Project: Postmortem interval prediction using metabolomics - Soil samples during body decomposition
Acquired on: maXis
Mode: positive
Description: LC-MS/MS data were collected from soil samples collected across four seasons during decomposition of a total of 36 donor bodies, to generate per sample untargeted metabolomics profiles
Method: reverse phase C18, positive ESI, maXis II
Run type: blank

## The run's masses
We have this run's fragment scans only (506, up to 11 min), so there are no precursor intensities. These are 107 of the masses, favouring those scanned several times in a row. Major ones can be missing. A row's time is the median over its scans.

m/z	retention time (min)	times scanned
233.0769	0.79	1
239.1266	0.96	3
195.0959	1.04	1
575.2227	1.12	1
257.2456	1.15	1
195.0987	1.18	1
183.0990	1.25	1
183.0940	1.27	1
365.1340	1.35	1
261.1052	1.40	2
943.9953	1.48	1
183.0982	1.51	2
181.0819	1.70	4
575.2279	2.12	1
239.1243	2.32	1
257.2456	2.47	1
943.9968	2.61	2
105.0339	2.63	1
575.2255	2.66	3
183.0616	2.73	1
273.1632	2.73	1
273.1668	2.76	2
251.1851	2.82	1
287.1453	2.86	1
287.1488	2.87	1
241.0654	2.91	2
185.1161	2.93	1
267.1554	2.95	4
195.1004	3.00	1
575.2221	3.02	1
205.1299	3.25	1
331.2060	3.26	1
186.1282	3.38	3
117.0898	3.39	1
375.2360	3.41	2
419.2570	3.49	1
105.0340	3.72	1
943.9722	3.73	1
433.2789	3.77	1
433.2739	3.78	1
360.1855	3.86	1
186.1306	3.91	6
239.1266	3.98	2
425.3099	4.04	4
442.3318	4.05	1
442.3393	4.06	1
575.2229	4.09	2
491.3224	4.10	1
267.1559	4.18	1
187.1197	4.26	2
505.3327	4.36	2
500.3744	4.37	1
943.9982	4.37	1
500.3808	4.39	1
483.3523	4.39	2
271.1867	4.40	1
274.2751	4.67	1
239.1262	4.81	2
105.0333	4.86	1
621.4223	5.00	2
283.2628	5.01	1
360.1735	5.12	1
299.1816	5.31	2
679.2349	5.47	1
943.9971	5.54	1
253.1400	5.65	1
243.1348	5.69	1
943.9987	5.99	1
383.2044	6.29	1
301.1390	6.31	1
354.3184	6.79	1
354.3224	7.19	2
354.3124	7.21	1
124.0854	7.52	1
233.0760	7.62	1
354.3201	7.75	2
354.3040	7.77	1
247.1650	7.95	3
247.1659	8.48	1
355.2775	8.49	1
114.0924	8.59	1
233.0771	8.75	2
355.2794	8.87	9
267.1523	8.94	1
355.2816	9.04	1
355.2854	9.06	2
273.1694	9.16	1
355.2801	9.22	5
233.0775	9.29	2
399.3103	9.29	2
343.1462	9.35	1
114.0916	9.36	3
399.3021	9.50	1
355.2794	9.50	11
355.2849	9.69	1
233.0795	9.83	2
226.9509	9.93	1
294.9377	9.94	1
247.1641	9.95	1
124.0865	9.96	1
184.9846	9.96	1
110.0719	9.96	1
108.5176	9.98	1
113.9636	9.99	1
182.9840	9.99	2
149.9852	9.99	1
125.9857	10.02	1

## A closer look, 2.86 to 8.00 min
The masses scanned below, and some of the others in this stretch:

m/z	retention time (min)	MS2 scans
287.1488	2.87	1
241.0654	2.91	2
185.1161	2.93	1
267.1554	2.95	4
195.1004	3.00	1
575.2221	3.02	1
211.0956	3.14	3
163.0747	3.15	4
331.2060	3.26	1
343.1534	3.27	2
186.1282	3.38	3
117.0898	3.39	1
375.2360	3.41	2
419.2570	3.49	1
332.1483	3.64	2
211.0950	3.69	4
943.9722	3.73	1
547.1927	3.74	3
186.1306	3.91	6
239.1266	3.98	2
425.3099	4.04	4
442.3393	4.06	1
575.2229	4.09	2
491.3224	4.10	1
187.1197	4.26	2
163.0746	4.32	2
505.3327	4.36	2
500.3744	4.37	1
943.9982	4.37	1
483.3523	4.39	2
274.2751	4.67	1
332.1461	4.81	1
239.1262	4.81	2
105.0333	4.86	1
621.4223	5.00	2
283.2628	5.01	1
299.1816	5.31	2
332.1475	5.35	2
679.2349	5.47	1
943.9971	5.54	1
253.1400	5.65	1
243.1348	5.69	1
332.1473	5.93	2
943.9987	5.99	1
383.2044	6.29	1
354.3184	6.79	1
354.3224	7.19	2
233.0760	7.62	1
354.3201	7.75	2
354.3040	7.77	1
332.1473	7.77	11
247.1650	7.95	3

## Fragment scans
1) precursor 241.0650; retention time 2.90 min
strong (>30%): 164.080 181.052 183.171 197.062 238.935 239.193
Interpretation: Best ion formula, uncertain: C9H14NaO6+. This scan alone may not settle the call.

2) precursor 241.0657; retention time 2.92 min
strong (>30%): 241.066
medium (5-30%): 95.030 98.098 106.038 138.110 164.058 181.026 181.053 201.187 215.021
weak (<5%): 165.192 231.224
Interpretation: Best ion formula, uncertain: C9H14NaO6+. This scan alone may not settle the call.

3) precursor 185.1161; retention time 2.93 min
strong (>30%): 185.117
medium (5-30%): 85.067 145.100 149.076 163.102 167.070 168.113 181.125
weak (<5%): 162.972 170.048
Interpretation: Ion formula C10H17O3+; adduct and structure open. This scan alone may not settle the call.

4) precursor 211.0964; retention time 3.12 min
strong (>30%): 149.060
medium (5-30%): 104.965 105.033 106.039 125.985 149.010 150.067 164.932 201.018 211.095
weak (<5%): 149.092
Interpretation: [M+H]+ of C11H14O4, probably 2-(2-Hydroxyethoxy)ethyl benzoate, O=C(OCCOCCO)c1ccccc1. Confidence 0.77. Class: Benzene and substituted derivatives. This scan alone may not settle the call.
Peaks: 105.033 = C7H5O+ benzoyl; 149.060 = C9H9O2+ (*CCOC(=O)c1ccccc1); 211.095 = precursor
Structure candidates for C11H14O4 [M+H]+, most likely first: 2-(2-Hydroxyethoxy)ethyl benzoate, O=C(OCCOCCO)c1ccccc1: 0.77; none of these: 0.23

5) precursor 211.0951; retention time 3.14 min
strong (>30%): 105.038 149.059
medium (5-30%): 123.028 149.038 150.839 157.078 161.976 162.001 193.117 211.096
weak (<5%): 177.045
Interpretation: Ion formula C11H15O4+; adduct and structure open. This scan alone may not settle the call.

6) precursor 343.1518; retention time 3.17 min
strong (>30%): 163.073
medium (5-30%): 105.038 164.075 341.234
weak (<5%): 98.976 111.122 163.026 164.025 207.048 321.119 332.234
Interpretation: [M+H]+ of C20H22O5, probably Di(propylene glycol) dibenzoate, CC(COCC(C)OC(=O)c1ccccc1)OC(=O)c1ccccc1. This scan alone may not settle the call. Confidence 0.75.
Peaks: 163.073 = C10H11O2+ (*CC(C)OC(=O)c1ccccc1)
Structure candidates for C20H22O5 [M+H]+, most likely first: Di(propylene glycol) dibenzoate, CC(COCC(C)OC(=O)c1ccccc1)OC(=O)c1ccccc1: 0.75; 2-(2-benzoyloxypropoxy)propyl benzoate, CC(COC(=O)c1ccccc1)OCC(C)OC(=O)c1ccccc1: 0.05; none of these: 0.20

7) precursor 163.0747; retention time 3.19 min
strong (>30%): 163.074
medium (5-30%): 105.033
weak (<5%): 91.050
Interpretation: Likely formula C10H10O2 ([M+H]+, ion C10H11O2+). Confidence 0.82.
Peaks: 105.033 = C7H5O+ loss of C3H6O; 163.074 = precursor
Structure candidates for C10H10O2 [M+H]+, most likely first: Benzoylacetone, CC(=O)CC(=O)c1ccccc1: 0.18; Allyl benzoate, C=CCOC(=O)c1ccccc1: 0.14; 6-(furan-2-yl)hex-5-yn-2-one, CC(=O)CCC#Cc1ccco1: 0.13; 3-methyl-2,4-benzodioxepine, CC1OC=c2ccccc2=CO1: 0.12; 1-(7-methoxycyclohepta-1,3,4,6-tetraen-1-yl)ethanone, COC1=CC=C=CC=C1C(C)=O: 0.06; none of these: 0.37

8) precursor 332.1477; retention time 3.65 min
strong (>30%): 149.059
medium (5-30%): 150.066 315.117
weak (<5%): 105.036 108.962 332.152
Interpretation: Ion formula C18H22NO5+; adduct and structure open. This scan alone may not settle the call. Confidence 0.96.
Peaks: 149.059 = C9H9O2+; 332.152 = precursor

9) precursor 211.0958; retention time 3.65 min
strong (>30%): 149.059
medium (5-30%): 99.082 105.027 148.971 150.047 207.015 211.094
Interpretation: Best ion formula, uncertain: C11H15O4+. Confidence 0.78.
Peaks: 99.082 = C6H11O+; 149.059 = C9H9O2+ loss of C2H6O2; 211.094 = precursor
Structure candidates for C11H14O4 [M+H]+, most likely first: 2-(2-Hydroxyethoxy)ethyl benzoate, O=C(OCCOCCO)c1ccccc1: 0.17; none of these: 0.83

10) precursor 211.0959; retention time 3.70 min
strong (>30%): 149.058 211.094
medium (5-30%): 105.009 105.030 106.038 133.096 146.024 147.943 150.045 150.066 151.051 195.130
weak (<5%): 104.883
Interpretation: [M+H]+ of C11H14O4, probably 2-(2-Hydroxyethoxy)ethyl benzoate, O=C(OCCOCCO)c1ccccc1. This scan alone may not settle the call. Confidence 0.77.
Peaks: 149.058 = C9H9O2+ (*CCOC(=O)c1ccccc1)
Structure candidates for C11H14O4 [M+H]+, most likely first: 2-(2-Hydroxyethoxy)ethyl benzoate, O=C(OCCOCCO)c1ccccc1: 0.77; none of these: 0.23

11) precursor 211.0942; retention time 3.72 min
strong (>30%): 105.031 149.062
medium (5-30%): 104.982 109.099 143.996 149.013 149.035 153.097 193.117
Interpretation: Best ion formula, uncertain: C11H15O4+. This scan alone may not settle the call. Some main peaks are unassigned, so the spectrum may be mixed.

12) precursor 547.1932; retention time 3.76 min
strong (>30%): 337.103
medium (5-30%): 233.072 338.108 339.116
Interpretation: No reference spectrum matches. Tentative formulas, best first: C23H35N2O11S+, score 0.08.

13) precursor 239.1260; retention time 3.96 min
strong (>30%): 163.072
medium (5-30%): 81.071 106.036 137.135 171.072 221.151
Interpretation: Ion formula C13H19O4+; adduct and structure open. This scan alone may not settle the call. Some main peaks are unassigned, so the spectrum may be mixed.

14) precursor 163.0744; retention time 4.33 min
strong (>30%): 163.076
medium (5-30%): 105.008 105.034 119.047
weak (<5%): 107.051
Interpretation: Likely formula C10H10O2 ([M+H]+, ion C10H11O2+). Confidence 0.91.
Peaks: 105.034 = C7H5O+ loss of C3H6O; 107.051 = C7H7O+ loss of C3H4O; 119.047 = C8H7O+ loss of C2H4O; 163.076 = precursor
Structure candidates for C10H10O2 [M+H]+, most likely first: 3-(4-hydroxyphenyl)but-3-enal, C=C(CC=O)c1ccc(O)cc1: 0.28; 2-(4H-pyran-3-yl)-4H-pyran, C1=COC(C2=COC=CC2)=CC1: 0.08; Benzoylacetone, CC(=O)CC(=O)c1ccccc1: 0.08; Allyl benzoate, C=CCOC(=O)c1ccccc1: 0.06; none of these: 0.50

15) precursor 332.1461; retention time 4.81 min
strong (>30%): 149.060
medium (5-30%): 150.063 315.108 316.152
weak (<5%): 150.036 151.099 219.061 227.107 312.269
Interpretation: C18H18O5, seen as [M+NH4]+; assigned to Diethylene glycol dibenzoate, O=C(OCCOCCOC(=O)c1ccccc1)c1ccccc1. Confidence 0.94. Class: Benzene and substituted derivatives.
Peaks: 149.060 = C9H9O2+ (*CCOC(=O)c1ccccc1)
Structure candidates for C18H18O5 [M+NH4]+, most likely first: Diethylene glycol dibenzoate, O=C(OCCOCCOC(=O)c1ccccc1)c1ccccc1: 0.94; none of these: 0.06

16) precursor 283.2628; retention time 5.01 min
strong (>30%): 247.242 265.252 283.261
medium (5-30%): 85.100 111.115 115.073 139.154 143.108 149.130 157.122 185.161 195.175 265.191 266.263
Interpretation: Ion formula C18H35O2+; adduct and structure open. Confidence 0.99.
Peaks: 85.100 = C6H13+; 115.073 = C6H11O2+; 143.108 = C8H15O2+; 157.122 = C9H17O2+; 195.175 = C13H23O+ loss of C5H12O; 247.242 = C18H31+ loss of 2 H2O; 265.252 = C18H33O+ loss of H2O; 283.261 = precursor

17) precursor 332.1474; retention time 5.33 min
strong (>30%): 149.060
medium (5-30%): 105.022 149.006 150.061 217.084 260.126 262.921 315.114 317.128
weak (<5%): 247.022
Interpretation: Ion formula C18H22NO5+; adduct and structure open. Confidence 0.96.
Peaks: 149.060 = C9H9O2+; 217.084 = C13H13O3+; 260.126 = C15H18NO3+ loss of C3H4O2

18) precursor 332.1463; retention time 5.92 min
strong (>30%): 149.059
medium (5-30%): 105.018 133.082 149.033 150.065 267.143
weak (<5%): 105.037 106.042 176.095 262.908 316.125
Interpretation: Ion formula C18H22NO5+; adduct and structure open. Confidence 0.98.
Peaks: 105.018 = C3H5O4+; 149.059 = C9H9O2+

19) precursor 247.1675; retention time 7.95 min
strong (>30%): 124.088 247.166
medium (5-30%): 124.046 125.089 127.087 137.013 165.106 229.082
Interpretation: Ion formula C12H19N6+; adduct and structure open. Confidence 0.92.
Peaks: 124.088 = C6H10N3+; 247.166 = precursor

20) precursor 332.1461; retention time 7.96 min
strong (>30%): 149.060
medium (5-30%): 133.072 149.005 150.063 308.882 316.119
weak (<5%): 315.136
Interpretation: Ion formula C18H22NO5+; adduct and structure open. Confidence 0.96.
Peaks: 149.060 = C9H9O2+; 316.119 = C17H18NO5+ loss of CH4

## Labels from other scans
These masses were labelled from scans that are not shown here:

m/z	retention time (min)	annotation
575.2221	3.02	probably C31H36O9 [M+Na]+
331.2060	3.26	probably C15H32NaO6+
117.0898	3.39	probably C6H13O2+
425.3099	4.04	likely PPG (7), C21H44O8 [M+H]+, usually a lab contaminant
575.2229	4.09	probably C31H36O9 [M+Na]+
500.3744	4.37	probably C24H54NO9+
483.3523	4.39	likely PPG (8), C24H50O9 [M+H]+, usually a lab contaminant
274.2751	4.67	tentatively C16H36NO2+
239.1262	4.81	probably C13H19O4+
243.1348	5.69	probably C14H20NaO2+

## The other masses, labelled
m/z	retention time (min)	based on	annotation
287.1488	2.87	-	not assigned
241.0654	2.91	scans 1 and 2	tentatively C9H14NaO6+
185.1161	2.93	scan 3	probably C10H17O3+
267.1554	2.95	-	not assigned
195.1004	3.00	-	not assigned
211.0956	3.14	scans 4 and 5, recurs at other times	likely 2-(2-Hydroxyethoxy)ethyl benzoate, C11H14O4 [M+H]+, usually a lab contaminant (perhaps background, or a peak's tail)
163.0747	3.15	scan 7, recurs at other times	probably C10H10O2 [M+H]+ (perhaps background, or a peak's tail)
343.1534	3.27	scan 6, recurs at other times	likely Di(propylene glycol) dibenzoate, C20H22O5 [M+H]+, usually a lab contaminant (perhaps background, or a peak's tail)
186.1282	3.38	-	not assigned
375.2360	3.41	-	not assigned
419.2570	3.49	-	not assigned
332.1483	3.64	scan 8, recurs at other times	probably C18H22NO5+ (perhaps background, or a peak's tail)
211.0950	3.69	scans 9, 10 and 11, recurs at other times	likely 2-(2-Hydroxyethoxy)ethyl benzoate, C11H14O4 [M+H]+, usually a lab contaminant (perhaps background, or a peak's tail)
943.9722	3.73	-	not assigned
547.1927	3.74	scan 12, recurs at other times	not assigned (perhaps background, or a peak's tail)
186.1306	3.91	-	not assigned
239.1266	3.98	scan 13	probably C13H19O4+ (the spectrum may be mixed)
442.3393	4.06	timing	probably [M+NH4]+ of the molecule that gives 425.3099 (likely PPG (7)), usually a lab contaminant
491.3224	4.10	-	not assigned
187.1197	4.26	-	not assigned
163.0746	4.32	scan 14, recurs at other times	probably C10H10O2 [M+H]+ (perhaps background, or a peak's tail)
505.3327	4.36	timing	probably [M+Na]+ of the molecule that gives 483.3523 (likely PPG (8)), usually a lab contaminant
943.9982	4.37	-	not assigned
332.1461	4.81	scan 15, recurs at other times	Diethylene glycol dibenzoate, C18H18O5 [M+NH4]+, usually a lab contaminant (perhaps background, or a peak's tail)
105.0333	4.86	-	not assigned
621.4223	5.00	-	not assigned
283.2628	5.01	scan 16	C18H35O2+
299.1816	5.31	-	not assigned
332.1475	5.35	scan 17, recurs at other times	C18H22NO5+ (perhaps background, or a peak's tail)
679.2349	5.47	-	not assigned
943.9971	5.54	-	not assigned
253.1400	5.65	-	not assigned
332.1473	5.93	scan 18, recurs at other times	C18H22NO5+ (perhaps background, or a peak's tail)
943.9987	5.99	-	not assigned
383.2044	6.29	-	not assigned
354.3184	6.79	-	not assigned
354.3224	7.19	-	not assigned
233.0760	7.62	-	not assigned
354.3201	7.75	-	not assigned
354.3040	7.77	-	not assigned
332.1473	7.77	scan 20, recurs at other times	C18H22NO5+ (perhaps background, or a peak's tail)
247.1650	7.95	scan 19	C12H19N6+

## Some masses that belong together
- At 4.04 min, 2 masses probably come from one molecule, likely PPG (7) (C21H44O8), usually a lab contaminant: 425.3099 [M+H]+ and 442.3393 [M+NH4]+.
- At 4.39 min, 2 masses probably come from one molecule, likely PPG (8) (C24H50O9), usually a lab contaminant: 483.3523 [M+H]+ and 505.3327 [M+Na]+.